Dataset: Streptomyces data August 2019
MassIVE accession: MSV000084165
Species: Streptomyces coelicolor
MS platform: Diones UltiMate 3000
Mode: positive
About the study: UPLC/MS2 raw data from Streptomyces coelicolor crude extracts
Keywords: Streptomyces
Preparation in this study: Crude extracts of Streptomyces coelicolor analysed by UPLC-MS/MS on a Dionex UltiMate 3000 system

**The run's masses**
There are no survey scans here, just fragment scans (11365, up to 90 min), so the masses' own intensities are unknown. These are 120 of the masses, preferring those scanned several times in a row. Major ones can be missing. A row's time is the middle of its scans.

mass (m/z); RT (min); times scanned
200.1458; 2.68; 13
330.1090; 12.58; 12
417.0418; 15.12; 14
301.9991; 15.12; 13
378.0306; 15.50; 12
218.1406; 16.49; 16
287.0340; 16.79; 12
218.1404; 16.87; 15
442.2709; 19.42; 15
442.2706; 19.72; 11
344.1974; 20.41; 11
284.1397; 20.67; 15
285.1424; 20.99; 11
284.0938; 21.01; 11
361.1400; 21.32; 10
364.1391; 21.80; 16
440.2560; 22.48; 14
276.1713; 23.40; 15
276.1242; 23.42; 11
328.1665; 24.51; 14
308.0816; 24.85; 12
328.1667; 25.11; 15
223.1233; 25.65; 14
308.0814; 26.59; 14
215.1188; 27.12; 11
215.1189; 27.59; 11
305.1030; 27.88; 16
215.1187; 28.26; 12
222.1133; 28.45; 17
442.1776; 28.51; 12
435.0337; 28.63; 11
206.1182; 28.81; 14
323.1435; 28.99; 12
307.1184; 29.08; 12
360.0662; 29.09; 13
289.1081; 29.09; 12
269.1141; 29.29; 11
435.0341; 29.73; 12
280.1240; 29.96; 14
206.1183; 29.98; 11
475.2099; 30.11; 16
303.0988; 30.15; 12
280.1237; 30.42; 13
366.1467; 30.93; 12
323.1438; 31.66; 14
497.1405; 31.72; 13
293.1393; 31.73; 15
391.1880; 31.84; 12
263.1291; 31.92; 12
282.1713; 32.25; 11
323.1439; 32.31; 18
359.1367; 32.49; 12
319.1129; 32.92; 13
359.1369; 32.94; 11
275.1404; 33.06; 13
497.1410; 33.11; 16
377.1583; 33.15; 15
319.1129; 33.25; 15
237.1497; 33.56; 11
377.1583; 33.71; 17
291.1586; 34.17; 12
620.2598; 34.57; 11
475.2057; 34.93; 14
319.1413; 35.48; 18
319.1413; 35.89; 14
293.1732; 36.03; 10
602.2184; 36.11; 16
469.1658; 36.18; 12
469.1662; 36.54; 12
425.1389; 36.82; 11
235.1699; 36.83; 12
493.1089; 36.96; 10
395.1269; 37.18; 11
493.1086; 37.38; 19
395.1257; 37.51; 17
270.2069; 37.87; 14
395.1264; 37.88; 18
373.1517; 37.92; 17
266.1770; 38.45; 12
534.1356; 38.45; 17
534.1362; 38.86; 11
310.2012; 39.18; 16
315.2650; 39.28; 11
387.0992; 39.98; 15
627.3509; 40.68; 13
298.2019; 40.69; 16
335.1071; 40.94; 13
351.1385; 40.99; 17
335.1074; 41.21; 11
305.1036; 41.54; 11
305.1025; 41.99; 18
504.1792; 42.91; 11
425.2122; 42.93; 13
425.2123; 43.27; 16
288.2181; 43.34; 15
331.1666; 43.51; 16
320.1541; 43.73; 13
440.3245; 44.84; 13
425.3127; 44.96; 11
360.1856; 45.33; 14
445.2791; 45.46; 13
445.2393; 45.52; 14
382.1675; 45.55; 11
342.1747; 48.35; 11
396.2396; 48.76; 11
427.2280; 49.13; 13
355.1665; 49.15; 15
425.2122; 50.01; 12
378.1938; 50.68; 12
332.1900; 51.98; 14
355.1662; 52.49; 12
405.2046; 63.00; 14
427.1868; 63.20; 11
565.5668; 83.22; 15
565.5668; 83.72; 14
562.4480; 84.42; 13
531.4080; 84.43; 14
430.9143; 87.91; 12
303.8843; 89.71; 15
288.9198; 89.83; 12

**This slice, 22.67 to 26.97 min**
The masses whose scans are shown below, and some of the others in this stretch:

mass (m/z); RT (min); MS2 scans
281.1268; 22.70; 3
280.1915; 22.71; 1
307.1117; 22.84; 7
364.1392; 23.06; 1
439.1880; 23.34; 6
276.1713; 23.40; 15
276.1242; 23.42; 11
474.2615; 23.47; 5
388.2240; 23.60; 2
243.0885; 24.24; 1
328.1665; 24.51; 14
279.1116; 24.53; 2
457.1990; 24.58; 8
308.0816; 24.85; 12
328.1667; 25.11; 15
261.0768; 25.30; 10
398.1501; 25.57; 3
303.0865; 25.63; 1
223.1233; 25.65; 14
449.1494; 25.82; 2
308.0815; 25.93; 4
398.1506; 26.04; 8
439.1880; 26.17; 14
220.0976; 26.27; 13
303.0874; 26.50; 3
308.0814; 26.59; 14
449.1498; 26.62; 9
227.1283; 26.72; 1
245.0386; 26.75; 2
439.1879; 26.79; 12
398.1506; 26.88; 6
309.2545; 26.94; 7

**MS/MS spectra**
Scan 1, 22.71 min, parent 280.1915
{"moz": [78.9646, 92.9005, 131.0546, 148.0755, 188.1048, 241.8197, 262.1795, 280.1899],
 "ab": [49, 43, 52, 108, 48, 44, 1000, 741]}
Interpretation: Ion formula probably C16H26NO3+.
Fragment ions: 280.1899 C16H26NO3+ precursor; 262.1795 C16H24NO2+ (loss of H2O); 148.0755 C9H10NO+
Structure candidates for C16H25NO3 [M+H]+, most likely first: CC1CC(O)C23CCCN4CCCC42C(=O)CC3C1O (11%); CC1CC(O)C2(CCCN3CCCC32)C2CC(=O)OC12 (5%); Serratezomine A, CC1CC2OC(=O)CC(C1O)C21CCCN2CCCC21 (3%); something else (81%)

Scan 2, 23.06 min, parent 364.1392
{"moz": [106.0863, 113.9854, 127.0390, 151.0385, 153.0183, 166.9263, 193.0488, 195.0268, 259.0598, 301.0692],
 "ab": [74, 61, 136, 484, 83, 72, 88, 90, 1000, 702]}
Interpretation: Ranked ion formulas (unconfirmed): C18H22NO7+, score 0.70. Assuming C18H22NO7+: peaks explained: 301.0692 C16H13O6+, 259.0598 C14H11O5+, 195.0268 C9H7O5+, 193.0488 C10H9O4+, 153.0183 C7H5O4+, 151.0385 C8H7O3+, 127.0390 C6H7O3+.

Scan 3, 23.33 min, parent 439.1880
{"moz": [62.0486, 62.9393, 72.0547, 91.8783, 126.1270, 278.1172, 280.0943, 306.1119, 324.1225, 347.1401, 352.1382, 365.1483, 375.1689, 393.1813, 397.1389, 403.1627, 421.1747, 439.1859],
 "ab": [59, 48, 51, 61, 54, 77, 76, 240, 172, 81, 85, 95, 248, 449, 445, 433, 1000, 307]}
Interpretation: Ion formula probably C24H27N2O6+.
Fragment ions: 439.1859 C24H27N2O6+ precursor; 421.1747 C24H25N2O5+ (loss of H2O); 403.1627 C24H23N2O4+ (loss of 2 H2O); 397.1389 C21H21N2O6+ (loss of C3H6); 393.1813 C23H25N2O4+ (loss of CH2O2); 375.1689 C23H23N2O3+ (loss of CH2O2 + H2O); 365.1483 C21H21N2O4+ (loss of C3H6O2); 347.1401 C21H19N2O3+ (loss of C3H8O3); 324.1225 C19H18NO4+; 306.1119 C19H16NO3+; 278.1172 C18H16NO2+; 126.1270 C8H16N+

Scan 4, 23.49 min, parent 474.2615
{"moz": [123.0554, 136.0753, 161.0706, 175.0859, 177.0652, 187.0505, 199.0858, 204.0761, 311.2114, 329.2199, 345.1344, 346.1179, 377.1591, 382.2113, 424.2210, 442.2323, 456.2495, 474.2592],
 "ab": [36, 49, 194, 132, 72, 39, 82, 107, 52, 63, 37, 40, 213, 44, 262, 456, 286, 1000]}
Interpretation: Ion formula probably C25H36N3O6+.
Fragment ions: 474.2592 C25H36N3O6+ precursor; 456.2495 C25H34N3O5+ (loss of H2O); 442.2323 C24H32N3O5+ (loss of CH4O); 424.2210 C24H30N3O4+; 382.2113 C22H28N3O3+ (loss of C3H8O3); 345.1344 C19H21O6+; 329.2199 C20H29N2O2+; 311.2114 C20H27N2O+; 204.0761 C10H10N3O2+; 199.0858 C12H11N2O+; 187.0505 C10H7N2O2+; 177.0652 C9H9N2O2+; 175.0859 C10H11N2O+; 161.0706 C9H9N2O+; 136.0753 C8H10NO+; 123.0554 C6H7N2O+

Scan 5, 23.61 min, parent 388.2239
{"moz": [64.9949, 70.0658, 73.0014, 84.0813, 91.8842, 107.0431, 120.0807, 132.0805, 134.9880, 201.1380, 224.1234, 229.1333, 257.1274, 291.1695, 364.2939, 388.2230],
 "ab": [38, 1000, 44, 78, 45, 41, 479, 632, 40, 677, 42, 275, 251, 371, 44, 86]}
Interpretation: Ion formula probably C21H30N3O4+. Likely class: Carboxylic acids and derivatives.
Fragment ions: 388.2230 C21H30N3O4+ precursor; 291.1695 C16H23N2O3+ (loss of C5H7NO); 257.1274 C15H17N2O2+; 229.1333 C14H17N2O+; 201.1380 C13H17N2+; 132.0805 C9H10N+; 120.0807 C8H10N+; 84.0813 C5H10N+; 70.0658 C4H8N+

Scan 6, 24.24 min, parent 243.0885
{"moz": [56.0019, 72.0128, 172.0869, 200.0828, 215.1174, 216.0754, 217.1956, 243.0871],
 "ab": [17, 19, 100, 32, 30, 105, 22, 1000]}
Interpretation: Best structure, with high confidence: lumichrome, Cc1cc2nc3[nH]c(=O)[nH]c(=O)c3nc2cc1C (C12H10N4O2, [M+H]+). Likely class: Pteridines and derivatives.
Fragment ions: 243.0871 C12H11N4O2+ precursor; 216.0754 C11H10N3O2+ (loss of HCN); 200.0828 C11H10N3O+ (loss of HNCO); 172.0869 C10H10N3+ (loss of C2HNO2)
Structure candidates for C12H10N4O2 [M+H]+, most likely first: lumichrome, Cc1cc2nc3[nH]c(=O)[nH]c(=O)c3nc2cc1C (90%); something else (10%)

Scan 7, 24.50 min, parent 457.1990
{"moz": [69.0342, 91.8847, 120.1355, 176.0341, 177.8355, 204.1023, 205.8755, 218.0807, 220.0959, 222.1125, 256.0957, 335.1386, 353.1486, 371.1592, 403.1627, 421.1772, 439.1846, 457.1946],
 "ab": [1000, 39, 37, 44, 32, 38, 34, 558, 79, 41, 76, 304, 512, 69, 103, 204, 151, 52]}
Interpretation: Ion formula probably C24H29N2O7+.
Fragment ions: 457.1946 C24H29N2O7+ precursor; 439.1846 C24H27N2O6+ (loss of H2O); 421.1772 C24H25N2O5+ (loss of 2 H2O); 403.1627 C24H23N2O4+ (loss of 3 H2O); 371.1592 C20H23N2O5+ (loss of C4H6O2); 353.1486 C20H21N2O4+; 335.1386 C20H19N2O3+; 256.0957 C15H14NO3+; 222.1125 C12H16NO3+; 220.0959 C12H14NO3+; 218.0807 C12H12NO3+; 176.0341 C9H6NO3+; 69.0342 C4H5O+

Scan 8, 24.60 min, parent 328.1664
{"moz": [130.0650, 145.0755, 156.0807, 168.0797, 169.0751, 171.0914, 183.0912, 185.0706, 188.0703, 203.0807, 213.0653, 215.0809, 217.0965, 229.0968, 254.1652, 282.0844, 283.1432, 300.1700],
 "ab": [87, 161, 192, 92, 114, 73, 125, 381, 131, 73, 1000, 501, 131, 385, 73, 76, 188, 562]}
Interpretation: Reads as calcium adduct ion (CaC12H29N2O4Na+).

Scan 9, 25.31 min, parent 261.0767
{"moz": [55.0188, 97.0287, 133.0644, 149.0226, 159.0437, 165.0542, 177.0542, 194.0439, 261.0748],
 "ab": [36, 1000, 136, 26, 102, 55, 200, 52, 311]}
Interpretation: C14H13O5+; most likely C14H12O5 as [M+H]+. No structure assigned.
Fragment ions: 261.0748 C14H13O5+ precursor; 177.0542 C10H9O3+ (loss of C4H4O2); 165.0542 C9H9O3+ (loss of C5H4O2); 159.0437 C10H7O2+; 133.0644 C9H9O+; 97.0287 C5H5O2+

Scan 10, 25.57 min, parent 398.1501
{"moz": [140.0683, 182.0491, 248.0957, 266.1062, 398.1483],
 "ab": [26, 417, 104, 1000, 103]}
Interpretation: Likely 2-Methylthioribosyl-trans-zeatin, CSc1nc(NCC=C(C)CO)c2ncn(C3OC(CO)C(O)C3O)c2n1 (C16H23N5O5S, [M+H]+).
Fragment ions: 398.1483 C16H24N5O5S+ precursor; 266.1062 C11H16N5OS+ (*n1cnc2c(NCC=C(C)CO)nc(SC)nc21)
Structure candidates for C16H23N5O5S [M+H]+, most likely first: 2-Methylthioribosyl-trans-zeatin, CSc1nc(NCC=C(C)CO)c2ncn(C3OC(CO)C(O)C3O)c2n1 (71%); something else (29%)

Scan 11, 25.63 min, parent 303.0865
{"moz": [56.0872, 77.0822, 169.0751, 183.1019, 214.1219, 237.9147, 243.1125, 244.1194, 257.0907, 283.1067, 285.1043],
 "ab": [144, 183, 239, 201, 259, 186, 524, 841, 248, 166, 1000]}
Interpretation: Ion formula C16H15O6+; adduct and structure open. A better scan would help confirm this.

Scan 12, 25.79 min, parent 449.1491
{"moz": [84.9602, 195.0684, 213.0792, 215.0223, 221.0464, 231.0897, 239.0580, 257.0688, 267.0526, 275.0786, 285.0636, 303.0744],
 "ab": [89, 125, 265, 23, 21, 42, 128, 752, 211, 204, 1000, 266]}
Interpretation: Reads as iron adduct ion (FeC18H33O9+).

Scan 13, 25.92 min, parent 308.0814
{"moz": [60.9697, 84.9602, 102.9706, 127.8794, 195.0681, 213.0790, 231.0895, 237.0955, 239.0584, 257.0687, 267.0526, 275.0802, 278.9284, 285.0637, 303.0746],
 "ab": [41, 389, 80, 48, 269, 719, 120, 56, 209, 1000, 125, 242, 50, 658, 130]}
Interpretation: Likely metal adduct ion.

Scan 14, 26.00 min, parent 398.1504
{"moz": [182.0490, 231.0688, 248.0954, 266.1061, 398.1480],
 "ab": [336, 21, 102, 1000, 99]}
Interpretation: Likely 2-Methylthioribosyl-trans-zeatin, CSc1nc(NCC=C(C)CO)c2ncn(C3OC(CO)C(O)C3O)c2n1 (C16H23N5O5S, [M+H]+).
Fragment ions: 398.1480 C16H24N5O5S+ precursor; 266.1061 C11H16N5OS+ (*n1cnc2c(NCC=C(C)CO)nc(SC)nc21)
Structure candidates for C16H23N5O5S [M+H]+, most likely first: 2-Methylthioribosyl-trans-zeatin, CSc1nc(NCC=C(C)CO)c2ncn(C3OC(CO)C(O)C3O)c2n1 (71%); something else (29%)

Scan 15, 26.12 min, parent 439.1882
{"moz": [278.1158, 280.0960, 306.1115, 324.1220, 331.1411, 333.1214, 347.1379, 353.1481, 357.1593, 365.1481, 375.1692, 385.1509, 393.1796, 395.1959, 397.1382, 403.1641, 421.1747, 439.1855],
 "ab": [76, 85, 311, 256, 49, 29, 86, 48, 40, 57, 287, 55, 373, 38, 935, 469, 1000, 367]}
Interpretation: Ion formula probably C24H27N2O6+.
Fragment ions: 439.1855 C24H27N2O6+ precursor; 421.1747 C24H25N2O5+ (loss of H2O); 403.1641 C24H23N2O4+ (loss of 2 H2O); 397.1382 C21H21N2O6+ (loss of C3H6); 393.1796 C23H25N2O4+ (loss of CH2O2); 375.1692 C23H23N2O3+ (loss of CH2O2 + H2O); 365.1481 C21H21N2O4+ (loss of C3H6O2); 357.1593 C23H21N2O2+; 353.1481 C20H21N2O4+ (loss of C4H6O2); 347.1379 C21H19N2O3+ (loss of C3H8O3); 324.1220 C19H18NO4+; 306.1115 C19H16NO3+; 280.0960 C17H14NO3+; 278.1158 C18H16NO2+

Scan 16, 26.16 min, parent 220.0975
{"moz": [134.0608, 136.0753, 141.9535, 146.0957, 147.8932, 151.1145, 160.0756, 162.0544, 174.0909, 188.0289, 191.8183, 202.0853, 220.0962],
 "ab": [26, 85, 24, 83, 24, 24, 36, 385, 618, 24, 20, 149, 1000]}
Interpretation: Ion formula C12H14NO3+; adduct and structure open.
Fragment ions: 220.0962 C12H14NO3+ precursor; 202.0853 C12H12NO2+ (loss of H2O); 174.0909 C11H12NO+ (loss of CH2O2); 162.0544 C9H8NO2+ (loss of C3H6O); 160.0756 C10H10NO+ (loss of C2H4O2); 146.0957 C10H12N+ (loss of C2H2O3); 136.0753 C8H10NO+ (loss of C4H4O2); 134.0608 C8H8NO+ (loss of C4H6O2)

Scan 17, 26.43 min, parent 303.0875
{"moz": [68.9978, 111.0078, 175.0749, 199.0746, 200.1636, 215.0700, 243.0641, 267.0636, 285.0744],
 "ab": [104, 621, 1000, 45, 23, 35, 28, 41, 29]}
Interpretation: C16H15O6+; most likely C16H14O6 as [M+H]+. No structure assigned.
Fragment ions: 267.0636 C16H11O4+ (loss of 2 H2O); 199.0746 C13H11O2+; 175.0749 C11H11O2+; 111.0078 C5H3O3+; 68.9978 C3HO2+
Structure candidates for C16H14O6 [M+H]+, most likely first: CC1(O)CC(=O)c2c(Cc3cc(O)cc(=O)o3)cccc2O1 (16%); EM18, CC1(O)CC(=O)c2c(O)cccc2C1c1cc(=O)cc(O)o1 (14%); Mutactin, Cc1cc(O)c2c(c1-c1cc(=O)cc(O)o1)CC(O)CC2=O (5%); Cc1cccc2c1C(=O)CC(O)(Cc1cc(=O)cc(O)o1)O2 (in silico) (3%); something else (62%)

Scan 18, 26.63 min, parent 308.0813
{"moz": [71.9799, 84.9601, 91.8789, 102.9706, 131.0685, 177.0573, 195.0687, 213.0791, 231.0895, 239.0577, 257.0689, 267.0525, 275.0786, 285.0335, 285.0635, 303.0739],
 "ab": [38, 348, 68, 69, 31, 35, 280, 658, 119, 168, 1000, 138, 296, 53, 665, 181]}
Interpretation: Likely metal adduct ion.

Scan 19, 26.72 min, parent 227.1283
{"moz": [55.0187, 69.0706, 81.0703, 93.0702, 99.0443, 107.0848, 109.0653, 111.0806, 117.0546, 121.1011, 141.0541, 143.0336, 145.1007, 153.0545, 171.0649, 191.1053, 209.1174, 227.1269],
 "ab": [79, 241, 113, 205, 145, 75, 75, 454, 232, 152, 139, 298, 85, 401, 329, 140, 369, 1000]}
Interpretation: Ion formula C12H19O4+; adduct and structure open.
Fragment ions: 227.1269 C12H19O4+ precursor; 209.1174 C12H17O3+ (loss of H2O); 191.1053 C12H15O2+ (loss of 2 H2O); 171.0649 C8H11O4+ (loss of C4H8); 153.0545 C8H9O3+ (loss of C4H10O); 145.1007 C11H13+; 143.0336 C6H7O4+ (loss of C6H12); 141.0541 C7H9O3+ (loss of C5H10O); 121.1011 C9H13+; 117.0546 C5H9O3+; 111.0806 C7H11O+; 109.0653 C7H9O+; 107.0848 C8H11+; 99.0443 C5H7O2+; 93.0702 C7H9+; 81.0703 C6H9+; 69.0706 C5H9+; 55.0187 C3H3O+

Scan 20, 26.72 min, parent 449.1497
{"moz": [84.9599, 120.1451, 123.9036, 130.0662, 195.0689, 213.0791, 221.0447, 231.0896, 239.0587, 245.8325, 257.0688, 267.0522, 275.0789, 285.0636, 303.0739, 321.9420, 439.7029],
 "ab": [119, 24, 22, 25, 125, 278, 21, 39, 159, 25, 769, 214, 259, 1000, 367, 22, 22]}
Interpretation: Reads as iron adduct ion (FeC18H33O9+).

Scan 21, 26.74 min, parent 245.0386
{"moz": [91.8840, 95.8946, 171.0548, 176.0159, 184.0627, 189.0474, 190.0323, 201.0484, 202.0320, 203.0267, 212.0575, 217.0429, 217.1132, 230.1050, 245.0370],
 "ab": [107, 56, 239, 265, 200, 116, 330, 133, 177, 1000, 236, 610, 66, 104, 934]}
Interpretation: C12H9N2O2S+; most likely C12H8N2O2S as [M+H]+. No structure assigned.
Fragment ions: 245.0370 C12H9N2O2S+ precursor; 217.0429 C11H9N2OS+ (loss of CO); 203.0267 C10H7N2OS+ (loss of C2H2O); 202.0320 C11H8NOS+ (loss of HNCO); 201.0484 C11H9N2S+ (loss of CO2); 190.0323 C10H8NOS+ (loss of C2HNO); 189.0474 C10H9N2S+ (loss of C2O2); 176.0159 C9H6NOS+ (loss of C3H3NO); 171.0548 C10H7N2O+ (loss of C2H2OS)

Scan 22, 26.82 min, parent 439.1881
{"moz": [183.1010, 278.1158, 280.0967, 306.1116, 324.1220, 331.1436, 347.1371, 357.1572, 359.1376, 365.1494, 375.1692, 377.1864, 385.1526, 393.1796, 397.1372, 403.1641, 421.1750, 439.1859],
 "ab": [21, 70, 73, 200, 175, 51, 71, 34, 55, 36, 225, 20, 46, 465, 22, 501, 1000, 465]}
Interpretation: Ion formula probably C24H27N2O6+.
Fragment ions: 439.1859 C24H27N2O6+ precursor; 421.1750 C24H25N2O5+ (loss of H2O); 403.1641 C24H23N2O4+ (loss of 2 H2O); 393.1796 C23H25N2O4+ (loss of CH2O2); 385.1526 C24H21N2O3+ (loss of 3 H2O); 375.1692 C23H23N2O3+ (loss of CH2O2 + H2O); 359.1376 C22H19N2O3+; 347.1371 C21H19N2O3+ (loss of C3H8O3); 331.1436 C21H19N2O2+; 324.1220 C19H18NO4+; 306.1116 C19H16NO3+; 280.0967 C17H14NO3+; 278.1158 C18H16NO2+

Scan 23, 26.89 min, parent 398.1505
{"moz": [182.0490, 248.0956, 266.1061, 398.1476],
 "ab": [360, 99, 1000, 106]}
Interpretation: Likely 2-Methylthioribosyl-trans-zeatin, CSc1nc(NCC=C(C)CO)c2ncn(C3OC(CO)C(O)C3O)c2n1 (C16H23N5O5S, [M+H]+).
Fragment ions: 398.1476 C16H24N5O5S+ precursor; 266.1061 C11H16N5OS+ (*n1cnc2c(NCC=C(C)CO)nc(SC)nc21)
Structure candidates for C16H23N5O5S [M+H]+, most likely first: 2-Methylthioribosyl-trans-zeatin, CSc1nc(NCC=C(C)CO)c2ncn(C3OC(CO)C(O)C3O)c2n1 (71%); something else (29%)

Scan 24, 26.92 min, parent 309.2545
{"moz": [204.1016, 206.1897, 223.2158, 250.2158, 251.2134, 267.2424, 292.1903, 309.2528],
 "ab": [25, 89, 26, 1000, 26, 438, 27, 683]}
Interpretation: Ion formula probably C18H33N2O2+.
Fragment ions: 309.2528 C18H33N2O2+ precursor; 267.2424 C16H31N2O+ (loss of C2H2O); 250.2158 C16H28NO+ (loss of C2H5NO); 206.1897 C14H24N+
Structure candidates for C18H32N2O2 [M+H]+, most likely first: N-[4-[2-(4-acetamidocyclohexyl)ethyl]cyclohexyl]acetamide, CC(=O)NC1CCC(CCC2CCC(NC(C)=O)CC2)CC1 (13%); something else (87%)

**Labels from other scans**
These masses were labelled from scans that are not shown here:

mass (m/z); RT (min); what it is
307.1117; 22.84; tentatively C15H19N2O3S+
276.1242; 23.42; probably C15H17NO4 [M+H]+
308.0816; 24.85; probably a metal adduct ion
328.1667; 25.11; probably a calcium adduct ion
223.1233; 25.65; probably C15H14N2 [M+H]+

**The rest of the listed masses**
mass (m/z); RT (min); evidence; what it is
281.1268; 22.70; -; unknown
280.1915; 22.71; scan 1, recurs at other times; tentatively C16H26NO3+ (perhaps background, or a peak's tail)
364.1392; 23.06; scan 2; unknown
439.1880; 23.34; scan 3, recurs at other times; tentatively C24H27N2O6+ (perhaps background, or a peak's tail)
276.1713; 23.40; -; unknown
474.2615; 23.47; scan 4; tentatively C25H36N3O6+
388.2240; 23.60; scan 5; tentatively C21H30N3O4+
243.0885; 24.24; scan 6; lumichrome, C12H10N4O2 [M+H]+
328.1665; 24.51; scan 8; probably a calcium adduct ion
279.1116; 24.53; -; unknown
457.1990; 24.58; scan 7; tentatively C24H29N2O7+
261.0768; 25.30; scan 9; probably C14H12O5 [M+H]+
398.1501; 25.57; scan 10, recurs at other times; likely 2-Methylthioribosyl-trans-zeatin, C16H23N5O5S [M+H]+ (perhaps background, or a peak's tail)
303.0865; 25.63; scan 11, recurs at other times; probably C16H15O6+ (perhaps background, or a peak's tail)
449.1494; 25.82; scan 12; probably an iron adduct ion
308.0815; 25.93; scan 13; probably a metal adduct ion
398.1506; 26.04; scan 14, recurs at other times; likely 2-Methylthioribosyl-trans-zeatin, C16H23N5O5S [M+H]+ (perhaps background, or a peak's tail)
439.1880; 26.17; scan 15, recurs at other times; tentatively C24H27N2O6+ (perhaps background, or a peak's tail)
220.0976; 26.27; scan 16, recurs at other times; C12H14NO3+ (perhaps background, or a peak's tail)
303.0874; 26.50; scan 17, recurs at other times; probably C16H14O6 [M+H]+ (perhaps background, or a peak's tail)
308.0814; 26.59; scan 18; probably a metal adduct ion
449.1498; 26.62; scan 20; probably an iron adduct ion
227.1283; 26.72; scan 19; C12H19O4+
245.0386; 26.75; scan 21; probably C12H8N2O2S [M+H]+
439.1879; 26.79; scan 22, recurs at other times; tentatively C24H27N2O6+ (perhaps background, or a peak's tail)
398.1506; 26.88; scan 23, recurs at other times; likely 2-Methylthioribosyl-trans-zeatin, C16H23N5O5S [M+H]+ (perhaps background, or a peak's tail)
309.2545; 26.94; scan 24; tentatively C18H33N2O2+